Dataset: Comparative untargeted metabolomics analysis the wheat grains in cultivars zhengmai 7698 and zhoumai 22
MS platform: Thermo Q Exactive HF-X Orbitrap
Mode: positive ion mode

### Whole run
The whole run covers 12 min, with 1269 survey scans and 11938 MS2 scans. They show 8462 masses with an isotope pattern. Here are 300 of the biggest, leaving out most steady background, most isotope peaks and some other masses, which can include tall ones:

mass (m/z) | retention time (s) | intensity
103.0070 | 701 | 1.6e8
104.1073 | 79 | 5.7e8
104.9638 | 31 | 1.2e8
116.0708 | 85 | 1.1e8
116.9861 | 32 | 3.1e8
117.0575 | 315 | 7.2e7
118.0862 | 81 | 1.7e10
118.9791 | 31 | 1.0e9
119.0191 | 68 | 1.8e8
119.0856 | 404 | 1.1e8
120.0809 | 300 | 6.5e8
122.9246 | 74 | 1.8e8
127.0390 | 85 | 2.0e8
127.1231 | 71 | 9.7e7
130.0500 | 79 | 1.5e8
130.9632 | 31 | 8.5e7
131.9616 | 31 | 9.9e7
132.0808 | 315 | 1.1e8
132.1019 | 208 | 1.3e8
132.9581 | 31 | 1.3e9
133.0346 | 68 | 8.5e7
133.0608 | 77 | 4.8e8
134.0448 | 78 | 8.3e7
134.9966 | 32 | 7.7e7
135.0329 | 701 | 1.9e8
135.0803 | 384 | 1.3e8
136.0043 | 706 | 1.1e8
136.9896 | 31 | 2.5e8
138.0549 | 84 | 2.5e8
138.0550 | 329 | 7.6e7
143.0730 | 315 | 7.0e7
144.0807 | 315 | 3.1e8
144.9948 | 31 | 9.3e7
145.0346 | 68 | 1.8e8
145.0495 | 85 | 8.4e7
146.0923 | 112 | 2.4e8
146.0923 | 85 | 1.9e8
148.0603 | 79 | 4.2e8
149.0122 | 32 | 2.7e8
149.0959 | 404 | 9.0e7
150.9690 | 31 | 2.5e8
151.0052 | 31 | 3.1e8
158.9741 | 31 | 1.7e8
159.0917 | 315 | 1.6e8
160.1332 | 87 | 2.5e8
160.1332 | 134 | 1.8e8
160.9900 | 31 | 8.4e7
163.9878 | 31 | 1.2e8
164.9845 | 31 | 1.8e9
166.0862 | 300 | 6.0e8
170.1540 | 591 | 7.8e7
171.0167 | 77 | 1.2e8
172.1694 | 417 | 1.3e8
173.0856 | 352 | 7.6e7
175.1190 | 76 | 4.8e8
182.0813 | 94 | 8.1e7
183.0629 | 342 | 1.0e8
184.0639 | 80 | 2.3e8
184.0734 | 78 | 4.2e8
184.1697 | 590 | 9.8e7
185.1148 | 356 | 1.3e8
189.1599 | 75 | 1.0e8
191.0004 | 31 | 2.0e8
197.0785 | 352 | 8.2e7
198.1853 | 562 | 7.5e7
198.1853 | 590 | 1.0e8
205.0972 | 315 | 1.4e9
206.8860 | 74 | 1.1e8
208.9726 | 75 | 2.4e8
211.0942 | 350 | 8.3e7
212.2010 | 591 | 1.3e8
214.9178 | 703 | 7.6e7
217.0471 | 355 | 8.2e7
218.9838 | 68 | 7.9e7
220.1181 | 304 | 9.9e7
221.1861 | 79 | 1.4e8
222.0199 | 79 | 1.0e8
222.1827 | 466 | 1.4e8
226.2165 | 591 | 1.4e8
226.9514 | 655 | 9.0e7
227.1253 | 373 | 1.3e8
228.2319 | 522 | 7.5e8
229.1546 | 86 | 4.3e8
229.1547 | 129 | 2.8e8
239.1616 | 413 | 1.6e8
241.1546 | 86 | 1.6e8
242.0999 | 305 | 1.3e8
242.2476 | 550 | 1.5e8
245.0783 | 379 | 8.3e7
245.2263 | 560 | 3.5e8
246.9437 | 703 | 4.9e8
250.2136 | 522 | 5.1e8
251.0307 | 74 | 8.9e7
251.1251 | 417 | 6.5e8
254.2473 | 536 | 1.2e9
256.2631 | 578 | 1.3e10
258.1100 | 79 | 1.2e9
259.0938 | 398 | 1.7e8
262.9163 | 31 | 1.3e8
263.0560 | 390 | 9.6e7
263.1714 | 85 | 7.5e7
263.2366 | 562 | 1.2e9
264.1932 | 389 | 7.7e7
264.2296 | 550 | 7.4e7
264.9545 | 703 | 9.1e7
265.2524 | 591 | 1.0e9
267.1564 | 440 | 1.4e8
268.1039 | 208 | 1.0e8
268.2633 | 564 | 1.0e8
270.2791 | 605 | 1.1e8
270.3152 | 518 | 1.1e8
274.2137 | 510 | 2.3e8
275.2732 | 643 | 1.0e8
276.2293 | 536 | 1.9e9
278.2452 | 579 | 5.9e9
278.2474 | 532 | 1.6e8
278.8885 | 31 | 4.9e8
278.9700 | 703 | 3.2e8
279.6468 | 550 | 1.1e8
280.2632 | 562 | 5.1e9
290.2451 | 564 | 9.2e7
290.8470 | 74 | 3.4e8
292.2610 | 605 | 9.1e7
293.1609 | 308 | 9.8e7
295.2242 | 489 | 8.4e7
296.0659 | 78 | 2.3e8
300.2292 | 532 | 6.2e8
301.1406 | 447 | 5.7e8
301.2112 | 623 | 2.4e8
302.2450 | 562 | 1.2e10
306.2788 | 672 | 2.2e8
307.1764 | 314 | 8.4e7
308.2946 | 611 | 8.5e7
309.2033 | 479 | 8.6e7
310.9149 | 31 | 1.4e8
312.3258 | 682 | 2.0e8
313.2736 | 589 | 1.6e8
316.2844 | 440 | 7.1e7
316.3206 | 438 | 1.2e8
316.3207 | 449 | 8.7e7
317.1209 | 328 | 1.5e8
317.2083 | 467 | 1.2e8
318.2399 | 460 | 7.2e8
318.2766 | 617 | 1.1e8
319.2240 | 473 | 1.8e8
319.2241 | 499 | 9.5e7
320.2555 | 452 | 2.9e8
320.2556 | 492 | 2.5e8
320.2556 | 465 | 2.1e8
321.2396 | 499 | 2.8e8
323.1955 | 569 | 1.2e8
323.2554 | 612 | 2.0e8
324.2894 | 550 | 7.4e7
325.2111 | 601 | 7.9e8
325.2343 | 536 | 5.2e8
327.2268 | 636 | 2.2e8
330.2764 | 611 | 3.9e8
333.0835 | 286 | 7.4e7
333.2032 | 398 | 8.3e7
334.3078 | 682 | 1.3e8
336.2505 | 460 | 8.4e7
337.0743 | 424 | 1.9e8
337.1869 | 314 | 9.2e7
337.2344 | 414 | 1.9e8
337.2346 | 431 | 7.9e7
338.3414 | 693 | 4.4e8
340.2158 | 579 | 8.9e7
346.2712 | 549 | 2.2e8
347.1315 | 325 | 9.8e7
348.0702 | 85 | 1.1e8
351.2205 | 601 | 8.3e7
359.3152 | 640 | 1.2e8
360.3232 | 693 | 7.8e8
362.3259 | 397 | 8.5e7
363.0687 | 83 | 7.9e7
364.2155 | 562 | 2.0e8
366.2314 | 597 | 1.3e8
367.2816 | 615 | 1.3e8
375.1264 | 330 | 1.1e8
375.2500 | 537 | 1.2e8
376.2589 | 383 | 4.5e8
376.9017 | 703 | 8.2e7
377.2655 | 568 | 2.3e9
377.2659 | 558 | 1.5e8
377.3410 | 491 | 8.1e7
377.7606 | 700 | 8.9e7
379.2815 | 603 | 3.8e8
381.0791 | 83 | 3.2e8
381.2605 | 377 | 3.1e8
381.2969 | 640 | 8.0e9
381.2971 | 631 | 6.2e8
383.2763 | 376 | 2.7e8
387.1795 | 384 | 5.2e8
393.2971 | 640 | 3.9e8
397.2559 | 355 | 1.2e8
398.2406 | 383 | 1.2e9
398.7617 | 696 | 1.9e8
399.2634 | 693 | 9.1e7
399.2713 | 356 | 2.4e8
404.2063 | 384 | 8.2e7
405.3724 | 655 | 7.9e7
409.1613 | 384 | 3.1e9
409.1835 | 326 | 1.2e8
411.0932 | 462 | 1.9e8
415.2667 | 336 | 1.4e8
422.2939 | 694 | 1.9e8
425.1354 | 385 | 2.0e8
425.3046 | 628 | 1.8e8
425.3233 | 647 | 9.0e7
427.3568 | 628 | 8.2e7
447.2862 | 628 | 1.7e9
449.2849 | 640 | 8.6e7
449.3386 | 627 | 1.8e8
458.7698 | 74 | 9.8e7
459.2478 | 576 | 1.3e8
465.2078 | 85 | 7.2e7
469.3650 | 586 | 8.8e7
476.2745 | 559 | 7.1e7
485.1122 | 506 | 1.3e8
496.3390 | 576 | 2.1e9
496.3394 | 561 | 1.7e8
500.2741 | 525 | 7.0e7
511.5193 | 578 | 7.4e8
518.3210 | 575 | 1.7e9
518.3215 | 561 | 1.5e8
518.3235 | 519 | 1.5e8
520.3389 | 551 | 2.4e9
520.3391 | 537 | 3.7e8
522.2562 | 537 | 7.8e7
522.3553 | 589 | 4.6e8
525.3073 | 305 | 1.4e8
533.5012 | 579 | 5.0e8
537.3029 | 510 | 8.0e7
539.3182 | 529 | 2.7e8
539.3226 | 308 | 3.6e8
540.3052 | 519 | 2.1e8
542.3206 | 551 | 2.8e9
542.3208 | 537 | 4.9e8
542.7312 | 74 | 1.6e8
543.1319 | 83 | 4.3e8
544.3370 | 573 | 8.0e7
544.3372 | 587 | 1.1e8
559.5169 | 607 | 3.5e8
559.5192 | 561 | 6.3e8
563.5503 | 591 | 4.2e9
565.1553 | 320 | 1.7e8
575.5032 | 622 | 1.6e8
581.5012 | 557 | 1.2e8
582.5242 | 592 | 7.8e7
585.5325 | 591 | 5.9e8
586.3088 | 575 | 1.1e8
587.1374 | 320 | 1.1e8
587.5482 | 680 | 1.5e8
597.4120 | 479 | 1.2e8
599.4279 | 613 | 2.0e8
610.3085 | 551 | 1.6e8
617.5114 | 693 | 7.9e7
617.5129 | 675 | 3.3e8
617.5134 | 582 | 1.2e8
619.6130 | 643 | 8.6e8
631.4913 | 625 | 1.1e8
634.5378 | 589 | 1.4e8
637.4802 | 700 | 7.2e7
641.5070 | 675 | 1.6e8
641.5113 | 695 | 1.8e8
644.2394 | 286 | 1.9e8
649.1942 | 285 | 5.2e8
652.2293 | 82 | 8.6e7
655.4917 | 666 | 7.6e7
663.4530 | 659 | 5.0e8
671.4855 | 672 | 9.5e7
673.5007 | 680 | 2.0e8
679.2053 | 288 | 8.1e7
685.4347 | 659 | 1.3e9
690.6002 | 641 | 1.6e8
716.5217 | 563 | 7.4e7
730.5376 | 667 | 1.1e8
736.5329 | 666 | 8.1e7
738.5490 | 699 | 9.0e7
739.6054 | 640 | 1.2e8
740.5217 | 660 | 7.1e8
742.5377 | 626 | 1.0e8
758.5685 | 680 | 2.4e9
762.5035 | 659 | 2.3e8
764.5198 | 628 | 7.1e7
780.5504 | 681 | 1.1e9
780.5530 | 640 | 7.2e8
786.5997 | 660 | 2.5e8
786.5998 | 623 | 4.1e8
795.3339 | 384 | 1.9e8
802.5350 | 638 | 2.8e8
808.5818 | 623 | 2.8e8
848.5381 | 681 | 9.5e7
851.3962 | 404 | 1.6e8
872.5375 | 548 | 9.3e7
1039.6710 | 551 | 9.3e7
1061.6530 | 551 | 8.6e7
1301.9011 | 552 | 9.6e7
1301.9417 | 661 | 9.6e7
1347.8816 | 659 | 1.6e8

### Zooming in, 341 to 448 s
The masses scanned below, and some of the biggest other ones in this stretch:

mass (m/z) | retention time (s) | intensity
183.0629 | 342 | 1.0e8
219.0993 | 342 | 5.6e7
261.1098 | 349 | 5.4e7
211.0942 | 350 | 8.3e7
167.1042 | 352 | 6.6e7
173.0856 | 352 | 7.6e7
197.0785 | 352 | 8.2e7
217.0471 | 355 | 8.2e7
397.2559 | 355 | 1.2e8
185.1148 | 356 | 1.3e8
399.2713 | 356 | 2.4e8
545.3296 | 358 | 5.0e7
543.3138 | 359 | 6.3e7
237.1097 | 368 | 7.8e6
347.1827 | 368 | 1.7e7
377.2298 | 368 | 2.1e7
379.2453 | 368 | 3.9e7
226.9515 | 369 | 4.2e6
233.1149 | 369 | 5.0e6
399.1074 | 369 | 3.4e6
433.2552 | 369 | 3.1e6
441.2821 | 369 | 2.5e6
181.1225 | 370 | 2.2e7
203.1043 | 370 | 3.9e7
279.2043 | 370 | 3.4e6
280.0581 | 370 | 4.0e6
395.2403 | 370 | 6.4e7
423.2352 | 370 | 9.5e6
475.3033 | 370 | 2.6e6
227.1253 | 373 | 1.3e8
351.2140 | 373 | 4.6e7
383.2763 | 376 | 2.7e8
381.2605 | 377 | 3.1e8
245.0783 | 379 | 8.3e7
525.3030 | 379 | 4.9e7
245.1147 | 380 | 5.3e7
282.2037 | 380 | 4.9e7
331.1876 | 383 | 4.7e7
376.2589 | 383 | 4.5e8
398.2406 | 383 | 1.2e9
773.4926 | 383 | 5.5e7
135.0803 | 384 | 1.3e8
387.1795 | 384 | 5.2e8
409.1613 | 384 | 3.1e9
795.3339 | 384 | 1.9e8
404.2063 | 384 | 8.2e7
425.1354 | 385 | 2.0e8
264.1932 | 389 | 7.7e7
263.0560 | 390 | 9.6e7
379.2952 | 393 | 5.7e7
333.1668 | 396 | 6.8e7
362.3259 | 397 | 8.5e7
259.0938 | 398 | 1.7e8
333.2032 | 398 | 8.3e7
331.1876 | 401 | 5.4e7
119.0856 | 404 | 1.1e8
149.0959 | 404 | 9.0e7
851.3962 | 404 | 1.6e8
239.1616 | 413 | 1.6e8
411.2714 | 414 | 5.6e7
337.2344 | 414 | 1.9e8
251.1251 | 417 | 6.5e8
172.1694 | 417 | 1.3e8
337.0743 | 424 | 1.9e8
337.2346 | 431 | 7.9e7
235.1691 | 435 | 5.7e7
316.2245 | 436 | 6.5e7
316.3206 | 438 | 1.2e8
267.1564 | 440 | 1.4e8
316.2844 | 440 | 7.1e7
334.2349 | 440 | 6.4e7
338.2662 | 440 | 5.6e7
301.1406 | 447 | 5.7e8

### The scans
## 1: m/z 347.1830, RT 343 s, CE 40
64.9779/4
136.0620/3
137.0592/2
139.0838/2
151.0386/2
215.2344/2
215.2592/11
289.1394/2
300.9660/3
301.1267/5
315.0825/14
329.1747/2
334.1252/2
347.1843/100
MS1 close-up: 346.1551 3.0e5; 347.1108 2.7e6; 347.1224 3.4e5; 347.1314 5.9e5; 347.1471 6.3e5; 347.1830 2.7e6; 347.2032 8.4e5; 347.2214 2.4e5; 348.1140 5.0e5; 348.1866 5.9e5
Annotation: Best ion formula, uncertain: C18H28NaO5+. This ion alone may not settle the call. The spectrum may be mixed.

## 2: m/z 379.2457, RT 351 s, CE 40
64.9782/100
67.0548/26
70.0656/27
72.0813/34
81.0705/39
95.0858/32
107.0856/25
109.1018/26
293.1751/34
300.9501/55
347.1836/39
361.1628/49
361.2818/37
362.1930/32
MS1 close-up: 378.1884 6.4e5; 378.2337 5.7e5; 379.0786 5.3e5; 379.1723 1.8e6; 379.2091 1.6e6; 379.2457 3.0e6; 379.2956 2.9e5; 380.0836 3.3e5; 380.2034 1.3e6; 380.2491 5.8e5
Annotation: Fragments with one fitting formula: 109.1018 C8H13+, 107.0856 C8H11+, 95.0858 C7H11+, 81.0705 C6H9+, 72.0813 C4H10N+, 70.0656 C4H8N+, 67.0548 C5H7+. The spectrum may be mixed.

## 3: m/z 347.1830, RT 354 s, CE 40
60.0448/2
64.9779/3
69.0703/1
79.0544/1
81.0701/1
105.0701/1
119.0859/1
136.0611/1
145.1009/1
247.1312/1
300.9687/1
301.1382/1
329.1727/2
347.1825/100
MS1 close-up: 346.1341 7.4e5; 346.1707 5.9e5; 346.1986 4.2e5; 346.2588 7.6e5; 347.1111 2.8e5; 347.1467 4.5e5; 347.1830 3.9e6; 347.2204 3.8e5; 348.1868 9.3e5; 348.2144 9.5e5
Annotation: Best ion formula, uncertain: C18H28NaO5+. This ion alone may not settle the call.

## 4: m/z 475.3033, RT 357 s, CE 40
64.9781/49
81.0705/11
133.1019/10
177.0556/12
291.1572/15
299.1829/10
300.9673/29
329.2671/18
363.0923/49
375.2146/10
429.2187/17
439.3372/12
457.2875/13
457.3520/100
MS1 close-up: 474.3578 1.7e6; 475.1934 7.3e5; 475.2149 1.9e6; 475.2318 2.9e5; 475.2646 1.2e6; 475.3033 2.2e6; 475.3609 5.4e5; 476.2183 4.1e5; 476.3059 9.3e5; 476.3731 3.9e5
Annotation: Fragments with one fitting formula: 133.1019 C10H13+, 81.0705 C6H9+. The spectrum may be mixed.

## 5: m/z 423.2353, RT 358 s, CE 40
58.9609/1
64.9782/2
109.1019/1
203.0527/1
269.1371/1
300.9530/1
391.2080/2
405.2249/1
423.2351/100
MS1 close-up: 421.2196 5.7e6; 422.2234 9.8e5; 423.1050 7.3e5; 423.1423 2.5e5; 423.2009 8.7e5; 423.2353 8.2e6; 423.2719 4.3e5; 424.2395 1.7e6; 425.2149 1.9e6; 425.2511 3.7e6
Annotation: Best ion formula, uncertain: C21H36NaO7+. This ion alone may not settle the call.

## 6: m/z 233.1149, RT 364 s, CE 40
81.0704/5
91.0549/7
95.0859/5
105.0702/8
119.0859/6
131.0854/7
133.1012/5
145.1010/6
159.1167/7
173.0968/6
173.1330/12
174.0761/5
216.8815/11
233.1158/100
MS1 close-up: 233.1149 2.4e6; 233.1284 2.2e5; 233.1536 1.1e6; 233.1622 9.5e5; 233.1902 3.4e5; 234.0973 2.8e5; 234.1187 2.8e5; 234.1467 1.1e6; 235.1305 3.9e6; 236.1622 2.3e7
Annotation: Likely formula C12H18O3 ([M+Na]+, ion C12H18NaO3+). Confidence 0.73. The spectrum may be mixed.
Fragment ions: 233.1158 precursor; 173.0968 C12H13O+; 159.1167 C12H15+; 145.1010 C11H13+; 133.1012 C10H13+ (loss of C2H5NaO3); 131.0854 C10H11+; 119.0859 C9H11+ (loss of C3H7NaO3); 105.0702 C8H9+ (loss of C4H9NaO3); 95.0859 C7H11+ (loss of C5H7NaO3); 91.0549 C7H7+ (loss of C5H11NaO3); 81.0704 C6H9+ (loss of C6H9NaO3)

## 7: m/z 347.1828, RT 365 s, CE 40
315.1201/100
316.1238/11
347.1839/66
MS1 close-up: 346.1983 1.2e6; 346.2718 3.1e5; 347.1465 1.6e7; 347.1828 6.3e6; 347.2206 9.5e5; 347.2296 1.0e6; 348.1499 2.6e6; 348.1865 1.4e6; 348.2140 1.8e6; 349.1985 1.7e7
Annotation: Best ion formula, uncertain: C18H28NaO5+. This ion alone may not settle the call. The spectrum may be mixed.

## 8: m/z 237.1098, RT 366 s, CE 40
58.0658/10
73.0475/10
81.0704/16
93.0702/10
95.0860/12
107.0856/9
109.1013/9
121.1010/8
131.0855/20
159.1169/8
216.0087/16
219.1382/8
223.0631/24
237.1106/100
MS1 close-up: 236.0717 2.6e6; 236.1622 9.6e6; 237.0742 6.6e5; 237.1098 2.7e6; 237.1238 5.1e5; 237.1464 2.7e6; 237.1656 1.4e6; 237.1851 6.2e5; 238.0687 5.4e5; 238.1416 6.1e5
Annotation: Likely formula C11H18O4 ([M+Na]+, ion C11H18NaO4+). Confidence 0.86. The spectrum may be mixed.
Fragment ions: 237.1106 precursor; 131.0855 C10H11+; 121.1010 C9H13+ (loss of C2H5NaO4); 109.1013 C8H13+ (loss of C3H5NaO4); 107.0856 C8H11+ (loss of C3H7NaO4); 95.0860 C7H11+ (loss of C4H7NaO4); 93.0702 C7H9+ (loss of C4H9NaO4); 81.0704 C6H9+ (loss of C5H9NaO4)

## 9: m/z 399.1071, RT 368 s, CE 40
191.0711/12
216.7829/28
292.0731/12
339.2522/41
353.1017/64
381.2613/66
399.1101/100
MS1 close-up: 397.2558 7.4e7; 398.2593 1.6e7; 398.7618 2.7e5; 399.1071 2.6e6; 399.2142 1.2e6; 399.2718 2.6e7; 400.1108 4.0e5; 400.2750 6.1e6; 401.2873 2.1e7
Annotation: Likely formula C21H18O8 ([M+H]+, ion C21H19O8+). The spectrum may be mixed.

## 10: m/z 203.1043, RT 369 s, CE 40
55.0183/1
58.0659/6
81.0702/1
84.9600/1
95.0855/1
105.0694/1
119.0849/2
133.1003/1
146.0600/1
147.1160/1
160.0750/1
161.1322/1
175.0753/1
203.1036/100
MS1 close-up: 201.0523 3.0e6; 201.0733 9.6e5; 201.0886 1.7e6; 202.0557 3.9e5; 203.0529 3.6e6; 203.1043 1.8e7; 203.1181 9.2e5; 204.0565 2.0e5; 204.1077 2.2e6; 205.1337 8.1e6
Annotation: The ion is C11H16NaO2+. This ion alone may not settle the call.

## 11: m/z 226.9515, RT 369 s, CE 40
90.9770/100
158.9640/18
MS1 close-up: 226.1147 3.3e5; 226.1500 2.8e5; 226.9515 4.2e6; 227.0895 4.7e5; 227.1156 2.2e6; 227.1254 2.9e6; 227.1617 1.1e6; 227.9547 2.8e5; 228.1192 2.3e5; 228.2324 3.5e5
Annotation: Reads as salt cluster ion. Confidence 0.97. The spectrum may be mixed.

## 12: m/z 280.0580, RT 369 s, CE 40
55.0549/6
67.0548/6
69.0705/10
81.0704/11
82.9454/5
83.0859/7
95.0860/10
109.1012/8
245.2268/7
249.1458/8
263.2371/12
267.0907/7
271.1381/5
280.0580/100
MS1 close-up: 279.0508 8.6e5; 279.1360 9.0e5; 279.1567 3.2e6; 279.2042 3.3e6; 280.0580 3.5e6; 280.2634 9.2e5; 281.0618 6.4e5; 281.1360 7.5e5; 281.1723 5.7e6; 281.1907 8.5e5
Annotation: Fragments with one fitting formula: 95.0860 C7H11+, 83.0859 C6H11+, 81.0704 C6H9+, 69.0705 C5H9+, 67.0548 C5H7+, 55.0549 C4H7+.

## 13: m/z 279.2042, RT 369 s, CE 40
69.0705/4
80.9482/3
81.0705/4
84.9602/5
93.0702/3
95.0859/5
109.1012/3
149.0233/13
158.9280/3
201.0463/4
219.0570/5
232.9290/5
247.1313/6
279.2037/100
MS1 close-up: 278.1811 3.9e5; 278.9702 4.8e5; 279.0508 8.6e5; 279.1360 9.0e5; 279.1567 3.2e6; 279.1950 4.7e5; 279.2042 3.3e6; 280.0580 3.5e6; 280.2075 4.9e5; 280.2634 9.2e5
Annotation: Fragments with one fitting formula: 109.1012 C8H13+, 95.0859 C7H11+, 81.0705 C6H9+, 69.0705 C5H9+. The spectrum may be mixed.

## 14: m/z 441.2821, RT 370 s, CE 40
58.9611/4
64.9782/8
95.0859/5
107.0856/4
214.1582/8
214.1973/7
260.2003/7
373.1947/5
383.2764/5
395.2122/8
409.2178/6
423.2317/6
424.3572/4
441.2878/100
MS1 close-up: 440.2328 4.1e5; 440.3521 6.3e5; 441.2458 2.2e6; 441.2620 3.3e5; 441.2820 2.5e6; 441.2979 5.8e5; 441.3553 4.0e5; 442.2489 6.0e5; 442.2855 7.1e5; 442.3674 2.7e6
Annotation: Fragments with one fitting formula: 107.0856 C8H11+, 95.0859 C7H11+. The spectrum may be mixed.

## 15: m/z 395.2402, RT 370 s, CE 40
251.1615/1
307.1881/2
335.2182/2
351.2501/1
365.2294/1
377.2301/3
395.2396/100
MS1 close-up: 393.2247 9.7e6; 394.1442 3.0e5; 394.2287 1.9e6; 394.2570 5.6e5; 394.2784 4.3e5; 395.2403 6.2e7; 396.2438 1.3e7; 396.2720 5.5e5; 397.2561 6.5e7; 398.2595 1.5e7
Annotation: Best ion formula, uncertain: C20H36NaO6+. Confidence 0.68.
Fragment ions: 395.2396 precursor; 377.2301 C20H34NaO5+ (loss of H2O); 365.2294 C19H34NaO5+ (loss of CH2O); 351.2501 C19H36NaO4+ (loss of CO2); 307.1881 C16H28NaO4+ (loss of C4H8O2); 251.1615 C13H24NaO3+ (loss of C7H12O3)

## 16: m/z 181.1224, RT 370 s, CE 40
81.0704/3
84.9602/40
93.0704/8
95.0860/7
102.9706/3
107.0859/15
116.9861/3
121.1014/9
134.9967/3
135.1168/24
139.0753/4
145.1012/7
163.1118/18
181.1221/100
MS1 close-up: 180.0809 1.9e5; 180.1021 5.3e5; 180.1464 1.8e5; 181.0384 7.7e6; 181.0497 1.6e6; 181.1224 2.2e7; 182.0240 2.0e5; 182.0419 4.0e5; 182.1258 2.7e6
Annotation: [M+H]+ of C11H16O2; best candidate, uncertain: Dihydroactinidiolide, CC1(C)CCCC2(C)OC(=O)C=C12. Confidence 0.57.
Fragment ions: 181.1221 precursor; 163.1118 C11H15O+ (loss of H2O); 145.1012 C11H13+ (loss of 2 H2O); 139.0753 C8H11O2+ (loss of C3H6); 135.1168 C10H15+ (loss of CH2O2); 121.1014 C9H13+ (loss of C2H4O2); 107.0859 C8H11+ (loss of C3H6O2); 95.0860 C7H11+ (loss of C4H6O2); 93.0704 C7H9+ (loss of C4H8O2); 81.0704 C6H9+ (loss of C5H8O2)
Candidates for C11H16O2 [M+H]+, with the chance of each: Dihydroactinidiolide, CC1(C)CCCC2(C)OC(=O)C=C12 (57%); 6,6,8-trimethyl-2-oxabicyclo[3.3.1]non-7-en-3-one, CC1=CC(C)(C)C2CC(=O)OC1C2 (5%); CC1=C(C)C2(C)CC(=O)OC2(C)C1 (3%); 2-(3,3-dimethyl-2-bicyclo[2.2.1]heptanylidene)acetic acid, CC1(C)C(=CC(=O)O)C2CCC1C2 (3%); something else (32%)

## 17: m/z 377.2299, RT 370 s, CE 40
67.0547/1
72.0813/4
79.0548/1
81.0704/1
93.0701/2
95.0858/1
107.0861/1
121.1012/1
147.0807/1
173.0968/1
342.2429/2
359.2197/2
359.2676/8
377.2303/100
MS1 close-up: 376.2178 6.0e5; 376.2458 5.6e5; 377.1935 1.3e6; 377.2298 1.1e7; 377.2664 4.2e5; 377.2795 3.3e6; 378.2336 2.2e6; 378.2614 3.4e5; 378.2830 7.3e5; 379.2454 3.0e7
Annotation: Appears at about the same time as scan 15, whose fragments include this mass, so it may be a piece broken off in the ion source. Going by this scan only: Best ion formula, uncertain: C20H34NaO5+.

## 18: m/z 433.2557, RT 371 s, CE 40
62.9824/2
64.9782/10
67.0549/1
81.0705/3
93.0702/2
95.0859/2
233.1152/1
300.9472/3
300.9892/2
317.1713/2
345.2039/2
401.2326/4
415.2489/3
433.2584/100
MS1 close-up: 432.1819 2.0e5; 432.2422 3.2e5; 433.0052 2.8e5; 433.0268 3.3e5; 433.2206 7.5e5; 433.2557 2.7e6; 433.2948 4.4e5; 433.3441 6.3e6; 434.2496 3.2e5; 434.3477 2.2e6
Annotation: Best ion formula, uncertain: C23H38NaO6+. This scan alone may not settle the call. The spectrum may be mixed.

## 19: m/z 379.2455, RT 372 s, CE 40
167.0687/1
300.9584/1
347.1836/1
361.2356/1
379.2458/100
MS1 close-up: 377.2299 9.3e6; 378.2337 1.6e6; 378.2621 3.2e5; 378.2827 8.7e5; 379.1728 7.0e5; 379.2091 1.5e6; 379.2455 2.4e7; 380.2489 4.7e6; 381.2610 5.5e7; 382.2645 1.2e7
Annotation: Likely formula C20H36O5 ([M+Na]+, ion C20H36NaO5+).

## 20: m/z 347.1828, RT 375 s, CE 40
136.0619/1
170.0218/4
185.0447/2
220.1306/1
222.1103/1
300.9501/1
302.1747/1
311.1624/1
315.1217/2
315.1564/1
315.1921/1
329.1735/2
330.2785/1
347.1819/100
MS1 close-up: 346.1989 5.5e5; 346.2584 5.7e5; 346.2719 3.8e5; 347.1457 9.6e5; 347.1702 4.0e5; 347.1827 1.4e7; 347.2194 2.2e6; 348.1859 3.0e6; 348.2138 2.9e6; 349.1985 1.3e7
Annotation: Best ion formula, uncertain: C18H28NaO5+. Confidence 0.51.
Fragment ions: 347.1819 precursor; 329.1735 C18H26NaO4+ (loss of H2O); 315.1564 C17H24NaO4+ (loss of CH4O); 185.0447 C8H9O5+ (loss of C10H19Na); 170.0218 C7H6O5+•
Candidates for C18H28O5 [M+Na]+, with the chance of each: Hymeglusin, CC(=CC(=O)O)C=C(C)CC(C)CCCCC1OC(=O)C1CO (16%); CCC1C(=O)CC(O)C1C=CC(O)CC=CCCCCC(=O)O (5%); something else (79%)

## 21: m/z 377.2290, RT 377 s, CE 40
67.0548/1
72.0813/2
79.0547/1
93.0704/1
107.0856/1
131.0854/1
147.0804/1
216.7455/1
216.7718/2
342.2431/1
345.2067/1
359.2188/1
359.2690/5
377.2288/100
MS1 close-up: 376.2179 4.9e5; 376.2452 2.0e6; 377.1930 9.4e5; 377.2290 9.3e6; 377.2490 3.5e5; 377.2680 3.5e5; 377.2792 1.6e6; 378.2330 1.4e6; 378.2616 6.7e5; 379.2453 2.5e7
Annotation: Elutes with scan 15, which has this ion among its fragments, so it may be a piece broken off in the ion source. Going by this scan only: Best ion formula, uncertain: C20H34NaO5+.

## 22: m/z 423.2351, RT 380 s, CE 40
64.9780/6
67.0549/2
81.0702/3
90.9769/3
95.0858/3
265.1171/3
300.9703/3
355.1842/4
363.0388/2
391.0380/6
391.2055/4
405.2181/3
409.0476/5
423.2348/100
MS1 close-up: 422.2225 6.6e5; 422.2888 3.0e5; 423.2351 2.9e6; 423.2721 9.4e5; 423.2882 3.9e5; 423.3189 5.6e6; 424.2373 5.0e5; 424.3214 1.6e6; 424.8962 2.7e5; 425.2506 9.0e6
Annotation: Best ion formula, uncertain: C21H36NaO7+. This ion alone may not settle the call. The spectrum may be mixed.

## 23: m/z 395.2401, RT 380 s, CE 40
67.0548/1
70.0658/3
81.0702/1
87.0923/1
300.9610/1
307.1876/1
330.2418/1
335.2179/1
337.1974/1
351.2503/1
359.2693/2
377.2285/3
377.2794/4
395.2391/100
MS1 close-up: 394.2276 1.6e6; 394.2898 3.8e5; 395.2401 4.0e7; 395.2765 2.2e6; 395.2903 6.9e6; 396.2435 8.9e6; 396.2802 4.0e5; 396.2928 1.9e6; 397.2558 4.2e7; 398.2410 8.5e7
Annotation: Mass differences fit CO2 to 351.2503. Fragments with one fitting formula: 87.0923 C4H11N2+, 81.0702 C6H9+, 70.0658 C4H8N+, 67.0548 C5H7+.

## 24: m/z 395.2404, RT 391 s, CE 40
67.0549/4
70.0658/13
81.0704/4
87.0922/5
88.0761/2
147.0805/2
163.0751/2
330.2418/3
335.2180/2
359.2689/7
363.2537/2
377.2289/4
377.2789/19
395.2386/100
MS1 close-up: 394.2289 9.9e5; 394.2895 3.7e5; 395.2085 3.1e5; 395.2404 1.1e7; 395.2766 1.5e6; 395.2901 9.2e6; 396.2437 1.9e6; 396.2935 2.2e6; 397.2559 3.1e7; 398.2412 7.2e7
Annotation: Fragments with one fitting formula: 88.0761 C4H10NO+, 87.0922 C4H11N2+, 81.0704 C6H9+, 70.0658 C4H8N+, 67.0549 C5H7+.

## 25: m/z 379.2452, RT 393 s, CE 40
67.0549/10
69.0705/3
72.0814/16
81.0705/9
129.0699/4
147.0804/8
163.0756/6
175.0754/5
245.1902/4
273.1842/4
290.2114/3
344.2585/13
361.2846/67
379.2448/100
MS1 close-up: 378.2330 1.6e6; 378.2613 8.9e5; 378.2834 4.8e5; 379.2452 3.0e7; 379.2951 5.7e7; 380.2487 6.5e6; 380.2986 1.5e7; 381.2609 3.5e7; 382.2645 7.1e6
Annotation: The ion is C20H36NaO5+. This ion alone may not settle the call. The spectrum may be mixed.

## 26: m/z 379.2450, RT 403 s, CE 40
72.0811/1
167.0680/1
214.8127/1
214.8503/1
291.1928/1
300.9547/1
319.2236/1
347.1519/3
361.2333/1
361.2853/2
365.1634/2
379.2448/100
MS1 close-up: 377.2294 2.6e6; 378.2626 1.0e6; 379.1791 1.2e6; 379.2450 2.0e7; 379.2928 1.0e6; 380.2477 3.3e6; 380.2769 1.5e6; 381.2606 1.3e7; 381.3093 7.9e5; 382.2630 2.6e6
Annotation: Best ion formula, uncertain: C20H36NaO5+. This scan alone may not settle the call.

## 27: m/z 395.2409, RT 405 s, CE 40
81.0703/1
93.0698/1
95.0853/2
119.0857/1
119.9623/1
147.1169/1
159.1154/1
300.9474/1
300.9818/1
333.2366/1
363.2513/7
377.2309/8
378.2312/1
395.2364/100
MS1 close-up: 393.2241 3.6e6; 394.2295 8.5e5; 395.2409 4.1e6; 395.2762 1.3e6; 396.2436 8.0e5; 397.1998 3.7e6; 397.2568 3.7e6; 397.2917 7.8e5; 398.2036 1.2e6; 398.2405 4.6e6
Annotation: Mass differences fit H2O to 377.2309. Fragments with one fitting formula: 147.1169 C11H15+, 119.0857 C9H11+, 95.0853 C7H11+, 93.0698 C7H9+, 81.0703 C6H9+.

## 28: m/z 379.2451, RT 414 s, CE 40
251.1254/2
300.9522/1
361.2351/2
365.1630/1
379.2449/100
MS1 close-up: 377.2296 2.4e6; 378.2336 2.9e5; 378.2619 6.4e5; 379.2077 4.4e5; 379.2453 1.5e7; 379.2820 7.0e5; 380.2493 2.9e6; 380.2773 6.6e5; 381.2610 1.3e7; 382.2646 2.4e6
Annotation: The ion is C20H36NaO5+. Confidence 0.91.
Fragment ions: 379.2449 precursor; 361.2351 C20H34NaO4+ (loss of H2O); 251.1254 C12H20NaO4+ (loss of C8H16O)

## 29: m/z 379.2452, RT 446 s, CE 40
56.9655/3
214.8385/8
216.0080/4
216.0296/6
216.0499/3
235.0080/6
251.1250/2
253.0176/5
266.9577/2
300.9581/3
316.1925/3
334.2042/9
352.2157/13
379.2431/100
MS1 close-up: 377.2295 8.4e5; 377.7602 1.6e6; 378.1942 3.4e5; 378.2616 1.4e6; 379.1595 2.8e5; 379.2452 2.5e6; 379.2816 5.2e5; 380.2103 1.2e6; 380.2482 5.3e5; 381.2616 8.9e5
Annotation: No annotation.

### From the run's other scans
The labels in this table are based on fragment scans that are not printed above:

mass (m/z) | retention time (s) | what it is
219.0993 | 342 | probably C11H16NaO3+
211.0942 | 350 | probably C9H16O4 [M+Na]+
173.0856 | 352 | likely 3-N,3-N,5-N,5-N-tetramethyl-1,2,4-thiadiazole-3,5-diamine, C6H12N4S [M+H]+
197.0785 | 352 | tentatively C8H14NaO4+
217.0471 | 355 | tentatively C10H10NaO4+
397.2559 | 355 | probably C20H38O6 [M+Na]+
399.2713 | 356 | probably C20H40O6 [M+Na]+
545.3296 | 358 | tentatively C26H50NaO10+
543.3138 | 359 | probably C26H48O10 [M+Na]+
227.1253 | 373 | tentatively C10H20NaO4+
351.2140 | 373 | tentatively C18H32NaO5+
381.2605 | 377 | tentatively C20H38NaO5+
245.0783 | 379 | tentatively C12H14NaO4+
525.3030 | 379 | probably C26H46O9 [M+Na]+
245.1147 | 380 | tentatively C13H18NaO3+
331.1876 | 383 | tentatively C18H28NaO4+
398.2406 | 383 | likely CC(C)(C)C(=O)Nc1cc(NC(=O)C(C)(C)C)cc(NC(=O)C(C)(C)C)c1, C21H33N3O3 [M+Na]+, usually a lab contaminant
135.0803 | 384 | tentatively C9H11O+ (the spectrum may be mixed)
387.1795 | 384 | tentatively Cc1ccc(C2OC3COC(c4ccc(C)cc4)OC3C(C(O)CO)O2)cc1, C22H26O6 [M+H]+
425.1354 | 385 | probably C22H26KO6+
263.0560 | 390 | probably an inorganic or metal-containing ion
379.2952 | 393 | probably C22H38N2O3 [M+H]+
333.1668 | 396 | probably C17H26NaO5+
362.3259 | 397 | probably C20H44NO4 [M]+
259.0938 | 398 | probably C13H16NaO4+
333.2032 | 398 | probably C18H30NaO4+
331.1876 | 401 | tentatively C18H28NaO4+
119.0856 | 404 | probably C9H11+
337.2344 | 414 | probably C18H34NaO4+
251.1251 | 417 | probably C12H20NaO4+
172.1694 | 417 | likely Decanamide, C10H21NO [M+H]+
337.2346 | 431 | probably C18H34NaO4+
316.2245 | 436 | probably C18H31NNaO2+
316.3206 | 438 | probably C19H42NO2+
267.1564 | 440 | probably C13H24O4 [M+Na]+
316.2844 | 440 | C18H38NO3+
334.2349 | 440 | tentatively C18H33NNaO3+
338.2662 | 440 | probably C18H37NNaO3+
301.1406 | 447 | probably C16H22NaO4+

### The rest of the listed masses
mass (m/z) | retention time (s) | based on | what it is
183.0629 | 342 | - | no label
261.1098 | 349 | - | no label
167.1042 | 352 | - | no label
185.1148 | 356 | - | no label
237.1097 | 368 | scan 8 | probably C11H18O4 [M+Na]+ (the spectrum may be mixed)
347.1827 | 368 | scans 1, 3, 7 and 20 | tentatively C18H28NaO5+ (the spectrum may be mixed)
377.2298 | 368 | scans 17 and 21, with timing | C20H34NaO5+, probably an in-source fragment of the molecule that gives 395.2403 (tentatively C20H36NaO6+)
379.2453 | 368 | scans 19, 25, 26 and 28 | probably C20H36O5 [M+Na]+
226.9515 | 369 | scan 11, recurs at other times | probably a salt cluster ion (perhaps background, or a peak's tail)
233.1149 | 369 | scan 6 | probably C12H18O3 [M+Na]+ (the spectrum may be mixed)
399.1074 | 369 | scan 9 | probably C21H18O8 [M+H]+ (the spectrum may be mixed)
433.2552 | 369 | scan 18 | tentatively C23H38NaO6+ (the spectrum may be mixed)
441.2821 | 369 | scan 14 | no label
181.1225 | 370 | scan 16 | tentatively Dihydroactinidiolide, C11H16O2 [M+H]+
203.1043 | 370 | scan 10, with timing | probably [M+Na]+ of the molecule that gives 181.1225 (tentatively Dihydroactinidiolide)
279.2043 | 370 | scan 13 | no label
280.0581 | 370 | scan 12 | no label
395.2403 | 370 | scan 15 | tentatively C20H36NaO6+
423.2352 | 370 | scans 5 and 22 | tentatively C21H36NaO7+
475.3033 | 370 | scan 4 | no label
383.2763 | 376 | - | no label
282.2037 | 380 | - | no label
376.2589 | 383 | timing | probably [M+H]+ of the molecule that gives 398.2406 (C21H33N3O3), usually a lab contaminant
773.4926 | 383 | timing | probably [2M+Na]+ of the molecule that gives 398.2406 (C21H33N3O3), usually a lab contaminant
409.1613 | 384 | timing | probably [M+Na]+ of the molecule that gives 387.1795 (C22H26O6)
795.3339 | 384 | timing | probably [2M+Na]+ of the molecule that gives 387.1795 (C22H26O6)
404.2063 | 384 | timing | probably [M+NH4]+ of the molecule that gives 387.1795 (C22H26O6)
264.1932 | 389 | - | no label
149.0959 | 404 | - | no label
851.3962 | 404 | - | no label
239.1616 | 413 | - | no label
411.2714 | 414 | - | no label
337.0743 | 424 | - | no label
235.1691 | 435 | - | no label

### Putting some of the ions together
- At 370 s, 2 masses probably come from one molecule, tentatively Dihydroactinidiolide (C11H16O2): 181.1225 [M+H]+ and 203.1043 [M+Na]+.
- At 383 s, 3 masses probably come from one molecule, likely CC(C)(C)C(=O)Nc1cc(NC(=O)C(C)(C)C)cc(NC(=O)C(C)(C)C)c1 (C21H33N3O3), usually a lab contaminant: 398.2406 [M+Na]+, 376.2589 [M+H]+ and 773.4926 [2M+Na]+.
- At 384 s, 4 masses probably come from one molecule, tentatively Cc1ccc(C2OC3COC(c4ccc(C)cc4)OC3C(C(O)CO)O2)cc1 (C22H26O6): 387.1795 [M+H]+, 409.1613 [M+Na]+, 404.2063 [M+NH4]+ and 795.3339 [2M+Na]+.